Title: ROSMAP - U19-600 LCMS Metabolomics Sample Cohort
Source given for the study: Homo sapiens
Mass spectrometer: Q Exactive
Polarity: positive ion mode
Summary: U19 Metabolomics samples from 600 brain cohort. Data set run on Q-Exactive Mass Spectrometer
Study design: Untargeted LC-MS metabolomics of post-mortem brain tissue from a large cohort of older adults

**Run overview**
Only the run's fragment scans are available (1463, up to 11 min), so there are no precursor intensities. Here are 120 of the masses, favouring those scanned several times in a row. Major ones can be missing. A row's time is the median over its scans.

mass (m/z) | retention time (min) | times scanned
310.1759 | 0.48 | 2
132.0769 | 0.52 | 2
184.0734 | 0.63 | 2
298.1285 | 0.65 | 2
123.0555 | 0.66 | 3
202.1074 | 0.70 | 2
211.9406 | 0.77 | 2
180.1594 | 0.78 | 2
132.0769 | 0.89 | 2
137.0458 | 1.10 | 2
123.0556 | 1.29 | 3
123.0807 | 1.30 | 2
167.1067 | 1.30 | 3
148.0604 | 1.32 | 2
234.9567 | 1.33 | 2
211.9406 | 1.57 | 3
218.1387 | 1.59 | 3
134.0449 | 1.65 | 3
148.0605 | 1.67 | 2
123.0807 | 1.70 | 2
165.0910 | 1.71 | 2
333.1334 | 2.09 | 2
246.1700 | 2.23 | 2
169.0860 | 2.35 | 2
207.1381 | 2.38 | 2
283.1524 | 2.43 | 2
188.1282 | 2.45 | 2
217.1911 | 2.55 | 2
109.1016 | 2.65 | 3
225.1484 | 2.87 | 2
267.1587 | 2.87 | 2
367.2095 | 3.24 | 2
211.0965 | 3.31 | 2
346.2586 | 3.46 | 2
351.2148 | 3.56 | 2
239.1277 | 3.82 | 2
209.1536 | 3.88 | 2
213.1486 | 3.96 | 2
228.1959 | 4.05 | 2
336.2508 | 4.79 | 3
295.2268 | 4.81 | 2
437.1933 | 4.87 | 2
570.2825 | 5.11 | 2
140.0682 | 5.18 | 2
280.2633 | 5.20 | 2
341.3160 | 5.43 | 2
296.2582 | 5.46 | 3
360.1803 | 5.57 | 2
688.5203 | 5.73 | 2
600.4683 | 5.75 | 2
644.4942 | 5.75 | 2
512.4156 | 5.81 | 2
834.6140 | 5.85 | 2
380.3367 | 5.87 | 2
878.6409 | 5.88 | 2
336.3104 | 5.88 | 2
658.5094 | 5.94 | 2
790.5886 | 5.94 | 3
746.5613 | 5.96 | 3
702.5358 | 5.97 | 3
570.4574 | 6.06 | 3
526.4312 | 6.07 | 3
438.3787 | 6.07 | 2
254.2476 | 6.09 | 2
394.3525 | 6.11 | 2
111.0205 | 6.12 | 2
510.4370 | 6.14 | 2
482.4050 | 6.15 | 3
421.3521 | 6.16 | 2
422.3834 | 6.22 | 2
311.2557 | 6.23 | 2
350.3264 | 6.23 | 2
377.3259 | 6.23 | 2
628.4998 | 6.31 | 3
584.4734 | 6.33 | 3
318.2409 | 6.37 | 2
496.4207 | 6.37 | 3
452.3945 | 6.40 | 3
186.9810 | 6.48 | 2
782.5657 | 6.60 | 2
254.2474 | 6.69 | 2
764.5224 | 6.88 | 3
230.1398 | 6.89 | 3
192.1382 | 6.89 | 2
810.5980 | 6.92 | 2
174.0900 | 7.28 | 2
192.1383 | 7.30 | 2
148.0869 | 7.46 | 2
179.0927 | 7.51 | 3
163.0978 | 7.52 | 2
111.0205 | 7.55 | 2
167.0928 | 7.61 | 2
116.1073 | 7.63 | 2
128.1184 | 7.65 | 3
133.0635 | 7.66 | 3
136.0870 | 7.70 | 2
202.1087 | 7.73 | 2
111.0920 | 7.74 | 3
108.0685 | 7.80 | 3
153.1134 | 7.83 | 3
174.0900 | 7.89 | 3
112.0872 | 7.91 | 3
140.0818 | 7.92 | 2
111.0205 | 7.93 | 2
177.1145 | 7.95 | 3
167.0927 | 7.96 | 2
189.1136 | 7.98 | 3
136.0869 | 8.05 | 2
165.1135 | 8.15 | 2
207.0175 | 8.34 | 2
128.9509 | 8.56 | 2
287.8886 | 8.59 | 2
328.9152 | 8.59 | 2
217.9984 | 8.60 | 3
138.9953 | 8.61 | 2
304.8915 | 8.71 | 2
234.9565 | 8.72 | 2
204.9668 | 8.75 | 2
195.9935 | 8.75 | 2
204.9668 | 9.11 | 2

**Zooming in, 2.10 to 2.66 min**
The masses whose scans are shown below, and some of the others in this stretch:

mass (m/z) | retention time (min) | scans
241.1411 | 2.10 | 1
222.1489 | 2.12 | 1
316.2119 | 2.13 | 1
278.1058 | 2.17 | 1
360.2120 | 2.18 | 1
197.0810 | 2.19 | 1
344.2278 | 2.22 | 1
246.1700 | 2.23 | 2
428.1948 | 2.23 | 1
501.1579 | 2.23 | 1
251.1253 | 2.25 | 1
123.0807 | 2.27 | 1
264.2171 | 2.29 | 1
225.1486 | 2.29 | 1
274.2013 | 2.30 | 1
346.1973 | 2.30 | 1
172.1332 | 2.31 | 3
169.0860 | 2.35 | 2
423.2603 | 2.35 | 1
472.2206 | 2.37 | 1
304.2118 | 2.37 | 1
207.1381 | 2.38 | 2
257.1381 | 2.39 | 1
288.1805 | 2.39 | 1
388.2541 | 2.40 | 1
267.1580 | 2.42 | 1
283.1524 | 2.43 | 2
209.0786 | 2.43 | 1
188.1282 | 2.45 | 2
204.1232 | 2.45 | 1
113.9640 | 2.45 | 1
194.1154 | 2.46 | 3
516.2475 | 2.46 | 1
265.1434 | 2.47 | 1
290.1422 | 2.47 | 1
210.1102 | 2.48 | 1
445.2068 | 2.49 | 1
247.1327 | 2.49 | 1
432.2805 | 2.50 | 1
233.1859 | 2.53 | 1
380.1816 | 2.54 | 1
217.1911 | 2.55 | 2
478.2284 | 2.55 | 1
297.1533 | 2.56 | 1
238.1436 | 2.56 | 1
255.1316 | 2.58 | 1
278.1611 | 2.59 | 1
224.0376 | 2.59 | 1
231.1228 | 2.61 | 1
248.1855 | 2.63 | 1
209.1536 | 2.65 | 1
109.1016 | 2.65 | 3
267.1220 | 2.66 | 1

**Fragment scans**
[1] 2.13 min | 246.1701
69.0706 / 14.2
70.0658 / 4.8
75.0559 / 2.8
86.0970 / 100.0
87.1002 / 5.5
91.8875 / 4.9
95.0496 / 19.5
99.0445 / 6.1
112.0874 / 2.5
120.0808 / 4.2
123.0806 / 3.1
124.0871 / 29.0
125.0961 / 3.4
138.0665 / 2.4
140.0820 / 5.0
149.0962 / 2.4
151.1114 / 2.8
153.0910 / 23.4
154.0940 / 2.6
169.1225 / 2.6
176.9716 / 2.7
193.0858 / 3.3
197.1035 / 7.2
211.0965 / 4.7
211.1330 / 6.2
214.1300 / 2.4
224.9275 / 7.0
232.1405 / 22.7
Composition C12H24NO4+; not identified further.
Annotated peaks:
  69.0706 C5H9+
  95.0496 C6H7O+
  99.0445 C5H7O2+
  153.0910 C9H13O2+
  211.1330 C12H19O3+

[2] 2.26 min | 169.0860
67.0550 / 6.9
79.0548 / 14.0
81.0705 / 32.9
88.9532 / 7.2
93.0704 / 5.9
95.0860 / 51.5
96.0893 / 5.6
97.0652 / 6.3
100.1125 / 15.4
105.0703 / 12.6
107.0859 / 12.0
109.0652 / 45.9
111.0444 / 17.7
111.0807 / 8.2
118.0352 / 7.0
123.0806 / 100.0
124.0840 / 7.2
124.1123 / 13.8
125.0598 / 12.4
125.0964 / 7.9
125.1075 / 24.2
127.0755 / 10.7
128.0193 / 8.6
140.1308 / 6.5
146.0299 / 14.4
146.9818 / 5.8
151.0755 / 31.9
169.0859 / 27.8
C9H13O3+; most likely C9H12O3 as [M+H]+. No structure assigned.
Annotated peaks:
  67.0550 C5H7+
  79.0548 C6H7+
  81.0705 C6H9+
  93.0704 C7H9+
  95.0860 C7H11+
  97.0652 C6H9O+
  105.0703 C8H9+
  107.0859 C8H11+
  109.0652 C7H9O+
  111.0444 C6H7O2+
  111.0807 C7H11O+
  123.0806 C8H11O+
  125.0598 C7H9O2+
  125.0964 C8H13O+
  127.0755 C7H11O2+
  151.0755 C9H11O2+
  169.0859 C9H13O3+ precursor

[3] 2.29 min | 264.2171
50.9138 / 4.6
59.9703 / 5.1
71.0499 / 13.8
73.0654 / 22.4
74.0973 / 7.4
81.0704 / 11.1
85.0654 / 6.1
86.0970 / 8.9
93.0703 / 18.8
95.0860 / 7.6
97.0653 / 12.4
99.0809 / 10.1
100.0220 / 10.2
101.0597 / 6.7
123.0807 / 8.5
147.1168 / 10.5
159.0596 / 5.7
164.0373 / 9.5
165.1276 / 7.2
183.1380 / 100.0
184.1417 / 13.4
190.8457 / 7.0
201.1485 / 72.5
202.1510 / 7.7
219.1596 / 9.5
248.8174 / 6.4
Composition C13H30NO4+; not identified further.
Annotated peaks:
  71.0499 C4H7O+
  73.0654 C4H9O+
  81.0704 C6H9+
  85.0654 C5H9O+
  93.0703 C7H9+
  95.0860 C7H11+
  97.0653 C6H9O+
  99.0809 C6H11O+
  101.0597 C5H9O2+
  123.0807 C8H11O+
  147.1168 C11H15+
  165.1276 C11H17O+
  183.1380 C11H19O2+
  201.1485 C11H21O3+
  219.1596 C11H23O4+

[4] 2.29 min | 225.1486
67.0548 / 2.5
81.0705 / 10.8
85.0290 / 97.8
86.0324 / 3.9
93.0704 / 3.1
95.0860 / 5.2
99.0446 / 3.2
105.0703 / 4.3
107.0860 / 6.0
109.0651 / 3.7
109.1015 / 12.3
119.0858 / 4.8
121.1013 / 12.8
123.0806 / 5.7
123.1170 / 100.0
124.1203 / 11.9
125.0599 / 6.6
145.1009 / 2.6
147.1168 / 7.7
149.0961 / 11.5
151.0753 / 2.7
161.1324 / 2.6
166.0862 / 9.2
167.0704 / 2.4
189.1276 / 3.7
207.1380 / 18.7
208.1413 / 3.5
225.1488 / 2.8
Composition C13H21O3+; not identified further.
Annotated peaks:
  81.0705 C6H9+
  85.0290 C4H5O2+
  95.0860 C7H11+
  105.0703 C8H9+
  107.0860 C8H11+
  109.1015 C8H13+
  119.0858 C9H11+
  121.1013 C9H13+
  123.0806 C8H11O+
  123.1170 C9H15+
  125.0599 C7H9O2+
  147.1168 C11H15+
  149.0961 C10H13O+
  207.1380 C13H19O2+
  225.1488 C13H21O3+ precursor

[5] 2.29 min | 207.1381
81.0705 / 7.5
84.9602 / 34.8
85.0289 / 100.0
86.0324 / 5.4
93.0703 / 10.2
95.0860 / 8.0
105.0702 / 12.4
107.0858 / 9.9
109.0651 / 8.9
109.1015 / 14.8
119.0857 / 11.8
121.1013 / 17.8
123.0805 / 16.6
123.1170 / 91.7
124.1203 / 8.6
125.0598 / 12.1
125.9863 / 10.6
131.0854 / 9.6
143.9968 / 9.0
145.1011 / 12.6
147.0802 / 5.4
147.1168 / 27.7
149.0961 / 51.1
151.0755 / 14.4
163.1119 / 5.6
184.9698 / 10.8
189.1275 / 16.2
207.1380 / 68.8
Composition C13H19O2+; not identified further.
Annotated peaks:
  81.0705 C6H9+
  85.0289 C4H5O2+
  93.0703 C7H9+
  95.0860 C7H11+
  105.0702 C8H9+
  107.0858 C8H11+
  109.0651 C7H9O+
  109.1015 C8H13+
  119.0857 C9H11+
  121.1013 C9H13+
  123.0805 C8H11O+
  123.1170 C9H15+
  125.0598 C7H9O2+
  131.0854 C10H11+
  145.1011 C11H13+
  147.0802 C10H11O+
  147.1168 C11H15+
  149.0961 C10H13O+
  151.0755 C9H11O2+
  163.1119 C11H15O+
  189.1275 C13H17O+
  207.1380 C13H19O2+ precursor

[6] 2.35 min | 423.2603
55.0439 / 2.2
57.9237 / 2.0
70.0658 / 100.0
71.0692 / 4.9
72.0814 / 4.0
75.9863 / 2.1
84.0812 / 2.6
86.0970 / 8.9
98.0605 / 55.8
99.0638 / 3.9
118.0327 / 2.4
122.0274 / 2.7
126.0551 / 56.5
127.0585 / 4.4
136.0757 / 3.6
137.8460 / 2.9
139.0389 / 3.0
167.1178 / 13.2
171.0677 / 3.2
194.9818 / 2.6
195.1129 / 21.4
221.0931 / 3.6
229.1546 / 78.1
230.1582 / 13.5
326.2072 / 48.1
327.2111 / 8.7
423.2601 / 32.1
C21H35N4O5+; most likely C21H34N4O5 as [M+H]+. No structure assigned. Class: Polypeptides.
Annotated peaks:
  70.0658 C4H8N+
  86.0970 C5H12N+
  98.0605 C5H8NO+
  126.0551 C6H8NO2+
  167.1178 C9H15N2O+
  195.1129 C10H15N2O2+
  229.1546 C11H21N2O3+
  326.2072 C16H28N3O4+
  423.2601 C21H35N4O5+ precursor
Possible structures for C21H34N4O5 [M+H]+ (probability):
  CC(C)CC(NC(=O)C1CCCN1C(=O)C1CCCN1C(=O)C1CCCN1)C(=O)O (in silico), p=9%
  CCC(C)C(NC(=O)C1CCCN1C(=O)C1CCCN1C(=O)C1CCCN1)C(=O)O (in silico), p=9%
  none of these, p=82%

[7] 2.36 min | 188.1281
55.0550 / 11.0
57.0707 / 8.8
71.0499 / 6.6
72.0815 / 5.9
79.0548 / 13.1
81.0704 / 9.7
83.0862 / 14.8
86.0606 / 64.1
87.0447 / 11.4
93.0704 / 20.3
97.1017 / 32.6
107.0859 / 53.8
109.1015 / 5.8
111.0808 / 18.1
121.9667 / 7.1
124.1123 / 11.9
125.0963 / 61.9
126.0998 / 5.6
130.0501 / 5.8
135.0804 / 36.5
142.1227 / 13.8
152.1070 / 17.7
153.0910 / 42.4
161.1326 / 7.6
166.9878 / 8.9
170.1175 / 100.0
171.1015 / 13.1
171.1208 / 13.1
C9H18NO3+; most likely C9H17NO3 as [M+H]+. No structure assigned. Class: Fatty Acyls.
Annotated peaks:
  55.0550 C4H7+
  57.0707 C4H9+
  71.0499 C4H7O+
  72.0815 C4H10N+
  79.0548 C6H7+
  81.0704 C6H9+
  83.0862 C6H11+
  86.0606 C4H8NO+
  87.0447 C4H7O2+
  93.0704 C7H9+
  97.1017 C7H13+
  107.0859 C8H11+
  109.1015 C8H13+
  111.0808 C7H11O+
  124.1123 C8H14N+
  125.0963 C8H13O+
  130.0501 C5H8NO3+
  135.0804 C9H11O+
  142.1227 C8H16NO+
  152.1070 C9H14NO+
  153.0910 C9H13O2+
  170.1175 C9H16NO2+
  171.1015 C9H15O3+
Possible structures for C9H17NO3 [M+H]+ (probability):
  9-amino-9-oxononanoic acid, NC(=O)CCCCCCCC(=O)O, p=52%
  8-amino-7-oxononanoic acid, CC(N)C(=O)CCCCCC(=O)O, p=7%
  8-amino-2-methyl-8-oxooctanoic acid, CC(CCCCCC(N)=O)C(=O)O, p=5%
  none of these, p=36%

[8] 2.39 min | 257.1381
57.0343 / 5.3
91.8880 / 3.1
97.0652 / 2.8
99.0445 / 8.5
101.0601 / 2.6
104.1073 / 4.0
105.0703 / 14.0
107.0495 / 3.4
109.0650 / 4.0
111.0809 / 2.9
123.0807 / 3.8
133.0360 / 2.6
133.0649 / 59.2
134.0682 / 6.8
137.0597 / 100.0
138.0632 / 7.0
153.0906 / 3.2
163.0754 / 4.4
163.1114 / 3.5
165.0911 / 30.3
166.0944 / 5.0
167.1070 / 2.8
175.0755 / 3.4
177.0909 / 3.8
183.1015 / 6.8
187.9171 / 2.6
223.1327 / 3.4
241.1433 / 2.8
C13H21O5+; most likely C13H20O5 as [M+H]+. No structure assigned.
Annotated peaks:
  57.0343 C3H5O+
  99.0445 C5H7O2+
  105.0703 C8H9+
  133.0649 C9H9O+
  137.0597 C8H9O2+
  163.0754 C10H11O2+
  165.0911 C10H13O2+
  183.1015 C10H15O3+
Possible structures for C13H20O5 [M+H]+ (probability):
  2-[4-(3-Hydroxypropyl)-2-methoxyphenoxy]-1,3-propanediol, COc1cc(CCCO)ccc1OC(CO)CO, p=18%
  none of these, p=82%

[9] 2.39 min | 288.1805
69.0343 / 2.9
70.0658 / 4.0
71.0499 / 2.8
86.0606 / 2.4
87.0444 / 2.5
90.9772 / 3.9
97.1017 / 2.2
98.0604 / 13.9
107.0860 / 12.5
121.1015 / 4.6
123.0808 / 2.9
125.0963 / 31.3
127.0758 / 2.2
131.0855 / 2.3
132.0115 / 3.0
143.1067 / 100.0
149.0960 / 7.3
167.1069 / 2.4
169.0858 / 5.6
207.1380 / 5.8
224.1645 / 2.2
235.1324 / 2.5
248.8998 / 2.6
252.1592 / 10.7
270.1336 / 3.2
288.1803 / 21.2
Composition C14H26NO5+; not identified further.
Annotated peaks:
  98.0604 C5H8NO+
  107.0860 C8H11+
  121.1015 C9H13+
  125.0963 C8H13O+
  143.1067 C8H15O2+
  149.0960 C10H13O+
  169.0858 C9H13O3+
  207.1380 C13H19O2+
  252.1592 C14H22NO3+
  288.1803 C14H26NO5+ precursor

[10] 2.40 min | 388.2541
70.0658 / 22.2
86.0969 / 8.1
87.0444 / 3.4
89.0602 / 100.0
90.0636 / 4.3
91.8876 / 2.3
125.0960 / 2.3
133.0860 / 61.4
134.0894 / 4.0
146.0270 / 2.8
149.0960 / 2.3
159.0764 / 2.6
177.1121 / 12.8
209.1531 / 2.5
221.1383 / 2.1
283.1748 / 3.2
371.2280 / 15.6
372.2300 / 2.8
Composition C16H38NO9+; not identified further. Class: Organooxygen compounds.
Annotated peaks:
  89.0602 C4H9O2+
  133.0860 C6H13O3+
  177.1121 C8H17O4+
  371.2280 C16H35O9+

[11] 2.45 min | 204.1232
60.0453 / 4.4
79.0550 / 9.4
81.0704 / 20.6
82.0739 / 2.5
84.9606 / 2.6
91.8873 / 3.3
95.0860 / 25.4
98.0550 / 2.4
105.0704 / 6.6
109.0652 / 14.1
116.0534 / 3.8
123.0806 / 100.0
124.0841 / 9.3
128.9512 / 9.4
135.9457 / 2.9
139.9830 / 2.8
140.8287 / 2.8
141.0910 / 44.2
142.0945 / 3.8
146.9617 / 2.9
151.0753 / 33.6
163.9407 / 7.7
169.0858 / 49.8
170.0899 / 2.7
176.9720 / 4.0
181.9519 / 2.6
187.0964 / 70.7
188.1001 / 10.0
Composition C9H18NO4+; not identified further.
Annotated peaks:
  79.0550 C6H7+
  81.0704 C6H9+
  95.0860 C7H11+
  105.0704 C8H9+
  109.0652 C7H9O+
  123.0806 C8H11O+
  141.0910 C8H13O2+
  151.0753 C9H11O2+
  169.0858 C9H13O3+
  187.0964 C9H15O4+

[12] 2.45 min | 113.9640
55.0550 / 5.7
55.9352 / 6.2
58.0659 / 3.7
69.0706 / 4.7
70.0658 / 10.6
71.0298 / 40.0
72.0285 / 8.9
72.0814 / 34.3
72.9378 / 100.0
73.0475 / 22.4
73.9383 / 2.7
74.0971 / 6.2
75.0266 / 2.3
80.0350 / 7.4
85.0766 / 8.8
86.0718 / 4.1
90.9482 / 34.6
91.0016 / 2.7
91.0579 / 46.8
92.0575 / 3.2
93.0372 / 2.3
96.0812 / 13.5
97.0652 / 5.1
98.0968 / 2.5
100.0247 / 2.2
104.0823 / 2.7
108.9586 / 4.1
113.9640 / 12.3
Likely iron adduct ion: FeC2H4NO+.

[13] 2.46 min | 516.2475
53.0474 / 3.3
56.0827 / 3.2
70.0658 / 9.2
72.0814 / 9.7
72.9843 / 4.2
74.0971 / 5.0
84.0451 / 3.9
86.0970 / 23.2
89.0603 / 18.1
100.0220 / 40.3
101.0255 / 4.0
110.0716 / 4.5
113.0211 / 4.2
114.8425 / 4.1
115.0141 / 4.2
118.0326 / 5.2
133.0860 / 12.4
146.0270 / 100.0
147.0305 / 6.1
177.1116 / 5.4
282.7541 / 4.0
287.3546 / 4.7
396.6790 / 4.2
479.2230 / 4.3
Low-mass fragments fit 133.0860 C6H13O3+, 89.0603 C4H9O2+, 86.0970 C5H12N+. Often a marker: 89.0603 (polyethylene glycol unit), 86.0970 (leucine or isoleucine immonium); isomers are possible. No formula scored well. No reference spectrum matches.

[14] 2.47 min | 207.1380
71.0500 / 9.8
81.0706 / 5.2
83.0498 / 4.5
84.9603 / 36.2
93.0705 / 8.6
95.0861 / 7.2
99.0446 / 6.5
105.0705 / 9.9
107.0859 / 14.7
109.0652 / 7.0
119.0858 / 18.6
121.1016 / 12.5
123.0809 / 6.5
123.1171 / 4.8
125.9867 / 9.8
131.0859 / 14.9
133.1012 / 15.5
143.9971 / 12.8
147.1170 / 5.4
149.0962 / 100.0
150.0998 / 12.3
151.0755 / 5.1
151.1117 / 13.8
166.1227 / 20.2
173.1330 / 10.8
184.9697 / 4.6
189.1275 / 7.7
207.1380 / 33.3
Composition C13H19O2+; not identified further.
Annotated peaks:
  71.0500 C4H7O+
  81.0706 C6H9+
  83.0498 C5H7O+
  93.0705 C7H9+
  95.0861 C7H11+
  99.0446 C5H7O2+
  105.0705 C8H9+
  107.0859 C8H11+
  109.0652 C7H9O+
  119.0858 C9H11+
  121.1016 C9H13+
  123.0809 C8H11O+
  123.1171 C9H15+
  131.0859 C10H11+
  133.1012 C10H13+
  147.1170 C11H15+
  149.0962 C10H13O+
  151.0755 C9H11O2+
  151.1117 C10H15O+
  189.1275 C13H17O+
  207.1380 C13H19O2+ precursor

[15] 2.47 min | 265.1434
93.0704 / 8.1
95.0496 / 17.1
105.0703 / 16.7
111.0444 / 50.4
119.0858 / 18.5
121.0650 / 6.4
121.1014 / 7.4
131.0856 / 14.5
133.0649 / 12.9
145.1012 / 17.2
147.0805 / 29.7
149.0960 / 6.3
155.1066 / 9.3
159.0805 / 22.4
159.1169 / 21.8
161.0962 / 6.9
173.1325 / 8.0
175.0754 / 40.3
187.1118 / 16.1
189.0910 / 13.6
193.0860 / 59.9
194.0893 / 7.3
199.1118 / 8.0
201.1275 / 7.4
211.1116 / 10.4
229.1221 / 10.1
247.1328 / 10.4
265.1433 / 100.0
Composition C15H21O4+; not identified further.
Annotated peaks:
  93.0704 C7H9+
  95.0496 C6H7O+
  105.0703 C8H9+
  111.0444 C6H7O2+
  119.0858 C9H11+
  121.0650 C8H9O+
  121.1014 C9H13+
  131.0856 C10H11+
  133.0649 C9H9O+
  145.1012 C11H13+
  147.0805 C10H11O+
  149.0960 C10H13O+
  155.1066 C9H15O2+
  159.0805 C11H11O+
  159.1169 C12H15+
  161.0962 C11H13O+
  173.1325 C13H17+
  175.0754 C11H11O2+
  187.1118 C13H15O+
  189.0910 C12H13O2+
  193.0860 C11H13O3+
  199.1118 C14H15O+
  201.1275 C14H17O+
  211.1116 C15H15O+
  229.1221 C15H17O2+
  247.1328 C15H19O3+
  265.1433 C15H21O4+ precursor

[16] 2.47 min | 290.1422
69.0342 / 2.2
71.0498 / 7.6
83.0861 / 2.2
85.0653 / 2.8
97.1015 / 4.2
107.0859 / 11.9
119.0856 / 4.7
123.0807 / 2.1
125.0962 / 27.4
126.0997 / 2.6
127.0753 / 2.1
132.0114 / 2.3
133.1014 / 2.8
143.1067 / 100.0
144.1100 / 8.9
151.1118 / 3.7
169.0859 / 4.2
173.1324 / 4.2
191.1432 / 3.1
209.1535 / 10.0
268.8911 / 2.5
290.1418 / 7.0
Tentative formulas, best first: C13H24NO4S+, score 0.69. The first would be C13H23NO4S as [M+H]+. Assuming C13H24NO4S+: assigned product ions: 209.1535 C13H21O2+, 169.0859 C9H13O3+, 143.1067 C8H15O2+, 125.0962 C8H13O+, 119.0856 C9H11+, 107.0859 C8H11+, 97.1015 C7H13+, 71.0498 C4H7O+. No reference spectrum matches.

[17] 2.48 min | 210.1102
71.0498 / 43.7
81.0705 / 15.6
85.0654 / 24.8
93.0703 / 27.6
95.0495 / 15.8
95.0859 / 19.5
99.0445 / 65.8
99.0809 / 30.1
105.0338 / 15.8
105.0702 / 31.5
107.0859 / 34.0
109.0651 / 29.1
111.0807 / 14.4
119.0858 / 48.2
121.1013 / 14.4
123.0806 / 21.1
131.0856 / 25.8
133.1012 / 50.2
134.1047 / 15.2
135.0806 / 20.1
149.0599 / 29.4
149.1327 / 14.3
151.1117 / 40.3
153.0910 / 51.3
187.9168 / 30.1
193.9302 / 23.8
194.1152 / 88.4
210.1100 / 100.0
Elutes with scan 7, and the two masses fit one molecule, C9H17NO3, as [M+H]+ there and [M+Na]+ here. That would make the ion C9H17NNaO3+.
Annotated peaks:
  71.0498 C4H7O+
  81.0705 C6H9+
  85.0654 C5H9O+
  93.0703 C7H9+
  95.0495 C6H7O+
  95.0859 C7H11+
  99.0445 C5H7O2+
  99.0809 C6H11O+
  105.0338 C7H5O+
  105.0702 C8H9+
  107.0859 C8H11+
  109.0651 C7H9O+
  111.0807 C7H11O+
  119.0858 C9H11+
  121.1013 C9H13+
  123.0806 C8H11O+
  135.0806 C9H11O+
  153.0910 C9H13O2+
  210.1100 C9H17NNaO3+ precursor

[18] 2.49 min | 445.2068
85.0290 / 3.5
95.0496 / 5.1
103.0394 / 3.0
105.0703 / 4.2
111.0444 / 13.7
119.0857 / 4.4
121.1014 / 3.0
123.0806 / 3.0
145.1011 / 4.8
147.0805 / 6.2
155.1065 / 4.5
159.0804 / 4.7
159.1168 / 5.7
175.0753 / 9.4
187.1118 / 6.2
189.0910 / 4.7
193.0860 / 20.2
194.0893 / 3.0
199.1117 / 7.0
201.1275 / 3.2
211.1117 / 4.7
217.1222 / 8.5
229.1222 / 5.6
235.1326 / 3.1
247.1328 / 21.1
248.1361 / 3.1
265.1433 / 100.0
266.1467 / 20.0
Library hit: CC(C=CC1(O)C2(C)COC1(C)CC(OC1OC(CO)C(O)C(O)C1O)C2)=CC(=O)O; C21H32O10; [M+H]+. Regioisomers cannot be ruled out by MS2. Belongs to Lipids and lipid-like molecules > Prenol lipids.
Annotated peaks:
  85.0290 C4H5O2+
  95.0496 C6H7O+
  105.0703 C8H9+
  111.0444 C6H7O2+
  119.0857 C9H11+
  123.0806 C8H11O+
  145.1011 C11H13+
  147.0805 C10H11O+
  159.0804 C11H11O+
  159.1168 C12H15+
  175.0753 C11H11O2+
  187.1118 C13H15O+
  189.0910 C12H13O2+
  193.0860 C11H13O3+
  199.1117 C14H15O+
  201.1275 C14H17O+
  211.1117 C15H15O+
  217.1222 C14H17O2+
  229.1222 C15H17O2+
  247.1328 C15H19O3+
  265.1433 C15H21O4+

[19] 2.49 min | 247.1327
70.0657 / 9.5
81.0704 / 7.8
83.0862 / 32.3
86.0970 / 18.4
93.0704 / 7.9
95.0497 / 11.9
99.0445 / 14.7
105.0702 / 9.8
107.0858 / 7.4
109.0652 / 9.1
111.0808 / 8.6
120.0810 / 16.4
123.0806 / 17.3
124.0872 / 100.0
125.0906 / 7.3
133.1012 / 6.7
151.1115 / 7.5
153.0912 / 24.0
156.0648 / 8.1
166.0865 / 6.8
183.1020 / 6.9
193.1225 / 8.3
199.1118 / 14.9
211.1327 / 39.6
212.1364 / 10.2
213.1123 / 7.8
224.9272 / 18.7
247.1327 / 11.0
Low-mass fragments fit 153.0912 C9H13O2+, 133.1012 C10H13+, 124.0872 C6H10N3+, 123.0806 C8H11O+, 111.0808 C7H11O+, 109.0652 C7H9O+, 107.0858 C8H11+, 105.0702 C8H9+, 99.0445 C5H7O2+, 95.0497 C6H7O+, 93.0704 C7H9+, 86.0970 C5H12N+, 83.0862 C6H11+, 81.0704 C6H9+. Often a marker: 86.0970 (leucine or isoleucine immonium); isomers are possible. No formula scored well. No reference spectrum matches.

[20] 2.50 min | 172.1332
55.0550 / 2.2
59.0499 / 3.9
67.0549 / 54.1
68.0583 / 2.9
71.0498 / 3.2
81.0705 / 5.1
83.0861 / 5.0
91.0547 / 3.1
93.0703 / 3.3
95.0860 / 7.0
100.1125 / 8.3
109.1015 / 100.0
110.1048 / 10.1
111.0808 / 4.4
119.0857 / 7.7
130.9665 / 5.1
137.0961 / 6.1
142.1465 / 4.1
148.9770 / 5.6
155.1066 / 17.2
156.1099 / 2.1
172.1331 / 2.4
C9H18NO2+; most likely C9H14O2 as [M+NH4]+. No structure assigned.
Annotated peaks:
  67.0549 C5H7+
  81.0705 C6H9+
  83.0861 C6H11+
  95.0860 C7H11+
  109.1015 C8H13+
  111.0808 C7H11O+
  119.0857 C9H11+
  137.0961 C9H13O+
  155.1066 C9H15O2+
  172.1331 C9H18NO2+ precursor

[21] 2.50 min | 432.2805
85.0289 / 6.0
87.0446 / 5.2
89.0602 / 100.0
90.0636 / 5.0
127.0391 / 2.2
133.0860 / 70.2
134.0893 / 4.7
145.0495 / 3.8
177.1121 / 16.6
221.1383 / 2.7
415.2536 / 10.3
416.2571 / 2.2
[M+NH4]+ of C18H38O10, probably Nonaethylene glycol, OCCOCCOCCOCCOCCOCCOCCOCCOCCO. Class: Organooxygen compounds.
Annotated peaks:
  85.0289 C4H5O2+
  87.0446 C4H7O2+
  89.0602 C4H9O2+ from *CCOCCO
  133.0860 C6H13O3+ from *CCOCCOCCO
  177.1121 C8H17O4+ from *CCOCCOCCOCCO
  415.2536 C18H39O10+
Possible structures for C18H38O10 [M+NH4]+ (probability):
  Nonaethylene glycol, OCCOCCOCCOCCOCCOCCOCCOCCOCCO, p=87%
  none of these, p=13%

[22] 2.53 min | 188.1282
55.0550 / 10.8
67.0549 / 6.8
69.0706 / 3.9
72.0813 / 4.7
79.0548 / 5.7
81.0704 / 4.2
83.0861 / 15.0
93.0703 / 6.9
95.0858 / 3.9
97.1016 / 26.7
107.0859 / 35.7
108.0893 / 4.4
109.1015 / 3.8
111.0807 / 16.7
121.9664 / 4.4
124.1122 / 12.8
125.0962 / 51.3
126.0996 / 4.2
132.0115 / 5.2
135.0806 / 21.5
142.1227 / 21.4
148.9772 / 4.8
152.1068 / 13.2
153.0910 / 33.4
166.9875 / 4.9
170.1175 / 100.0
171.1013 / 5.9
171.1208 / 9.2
[M+H]+ of C9H17NO3; best candidate, uncertain: 9-amino-9-oxononanoic acid, NC(=O)CCCCCCCC(=O)O. Class: Fatty Acyls.
Annotated peaks:
  55.0550 C4H7+
  67.0549 C5H7+
  72.0813 C4H10N+
  79.0548 C6H7+
  81.0704 C6H9+
  83.0861 C6H11+
  93.0703 C7H9+
  97.1016 C7H13+
  107.0859 C8H11+
  111.0807 C7H11O+
  124.1122 C8H14N+
  125.0962 C8H13O+
  135.0806 C9H11O+
  142.1227 C8H16NO+
  152.1068 C9H14NO+
  153.0910 C9H13O2+
  170.1175 C9H16NO2+
  171.1013 C9H15O3+
Possible structures for C9H17NO3 [M+H]+ (probability):
  9-amino-9-oxononanoic acid, NC(=O)CCCCCCCC(=O)O, p=51%
  8-amino-7-oxononanoic acid, CC(N)C(=O)CCCCCC(=O)O, p=7%
  8-amino-2-methyl-8-oxooctanoic acid, CC(CCCCCC(N)=O)C(=O)O, p=5%
  none of these, p=37%

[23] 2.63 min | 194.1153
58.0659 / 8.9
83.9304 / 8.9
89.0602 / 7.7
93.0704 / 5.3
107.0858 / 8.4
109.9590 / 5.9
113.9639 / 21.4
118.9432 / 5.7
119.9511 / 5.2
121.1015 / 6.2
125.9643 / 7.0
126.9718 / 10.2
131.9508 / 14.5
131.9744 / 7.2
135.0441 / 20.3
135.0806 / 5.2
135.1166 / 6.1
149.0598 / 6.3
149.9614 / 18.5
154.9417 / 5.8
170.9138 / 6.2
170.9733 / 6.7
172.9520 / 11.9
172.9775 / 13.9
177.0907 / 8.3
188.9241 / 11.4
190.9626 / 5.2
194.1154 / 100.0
Likely inorganic or metal-containing ion. A better scan would help confirm this.

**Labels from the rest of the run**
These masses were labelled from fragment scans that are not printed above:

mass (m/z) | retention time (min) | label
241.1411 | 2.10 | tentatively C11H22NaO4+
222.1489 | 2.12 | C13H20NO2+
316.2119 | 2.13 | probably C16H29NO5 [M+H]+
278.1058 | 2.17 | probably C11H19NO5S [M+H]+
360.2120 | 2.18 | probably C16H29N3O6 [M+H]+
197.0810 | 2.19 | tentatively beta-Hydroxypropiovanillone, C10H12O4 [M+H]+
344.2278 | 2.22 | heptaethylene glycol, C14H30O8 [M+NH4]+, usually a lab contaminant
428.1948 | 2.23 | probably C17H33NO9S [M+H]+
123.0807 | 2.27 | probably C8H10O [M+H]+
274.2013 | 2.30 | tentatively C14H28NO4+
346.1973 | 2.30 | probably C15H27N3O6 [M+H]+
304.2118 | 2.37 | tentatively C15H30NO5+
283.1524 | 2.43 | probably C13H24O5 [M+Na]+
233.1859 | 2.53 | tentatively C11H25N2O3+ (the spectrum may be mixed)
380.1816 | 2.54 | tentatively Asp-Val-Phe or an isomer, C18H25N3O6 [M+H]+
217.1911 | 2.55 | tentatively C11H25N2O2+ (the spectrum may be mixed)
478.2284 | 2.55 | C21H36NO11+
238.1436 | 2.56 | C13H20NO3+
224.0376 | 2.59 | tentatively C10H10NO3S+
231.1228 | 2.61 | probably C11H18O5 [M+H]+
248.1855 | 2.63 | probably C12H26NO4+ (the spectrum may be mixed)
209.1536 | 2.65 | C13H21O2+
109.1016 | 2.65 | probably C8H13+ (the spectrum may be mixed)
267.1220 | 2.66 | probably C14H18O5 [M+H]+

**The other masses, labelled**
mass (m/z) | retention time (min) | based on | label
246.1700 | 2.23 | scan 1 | C12H24NO4+
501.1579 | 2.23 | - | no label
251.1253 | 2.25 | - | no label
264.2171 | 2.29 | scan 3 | C13H30NO4+
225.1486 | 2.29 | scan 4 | C13H21O3+
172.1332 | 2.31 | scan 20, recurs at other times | probably C9H14O2 [M+NH4]+ (perhaps background, or a peak's tail)
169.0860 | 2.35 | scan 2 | probably C9H12O3 [M+H]+
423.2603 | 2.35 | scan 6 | probably C21H34N4O5 [M+H]+
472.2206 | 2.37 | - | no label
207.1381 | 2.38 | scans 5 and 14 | C13H19O2+
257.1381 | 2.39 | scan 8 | probably C13H20O5 [M+H]+
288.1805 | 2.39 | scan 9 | C14H26NO5+
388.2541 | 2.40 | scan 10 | C16H38NO9+
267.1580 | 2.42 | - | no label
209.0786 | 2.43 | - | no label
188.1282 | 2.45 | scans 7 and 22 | tentatively 9-amino-9-oxononanoic acid, C9H17NO3 [M+H]+
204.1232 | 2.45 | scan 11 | C9H18NO4+
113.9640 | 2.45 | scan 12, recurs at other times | probably an iron adduct ion (perhaps background, or a peak's tail)
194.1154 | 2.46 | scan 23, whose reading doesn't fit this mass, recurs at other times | no label (perhaps background, or a peak's tail)
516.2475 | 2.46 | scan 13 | no label
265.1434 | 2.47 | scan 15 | C15H21O4+
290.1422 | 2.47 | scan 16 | no label
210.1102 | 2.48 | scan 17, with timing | probably [M+Na]+ of the molecule that gives 188.1282 (tentatively 9-amino-9-oxononanoic acid)
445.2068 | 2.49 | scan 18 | putatively CC(C=CC1(O)C2(C)COC1(C)CC(OC1OC(CO)C(O)C(O)C1O)C2)=CC(=O)O or an isomer, C21H32O10 [M+H]+
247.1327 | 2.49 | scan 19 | no label
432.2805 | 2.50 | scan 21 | likely Nonaethylene glycol, C18H38O10 [M+NH4]+, usually a lab contaminant
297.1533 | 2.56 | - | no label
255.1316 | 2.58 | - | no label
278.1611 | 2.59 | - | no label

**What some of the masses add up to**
- At 2.45 min, 2 masses probably come from one molecule, tentatively 9-amino-9-oxononanoic acid (C9H17NO3): 188.1282 [M+H]+ and 210.1102 [M+Na]+.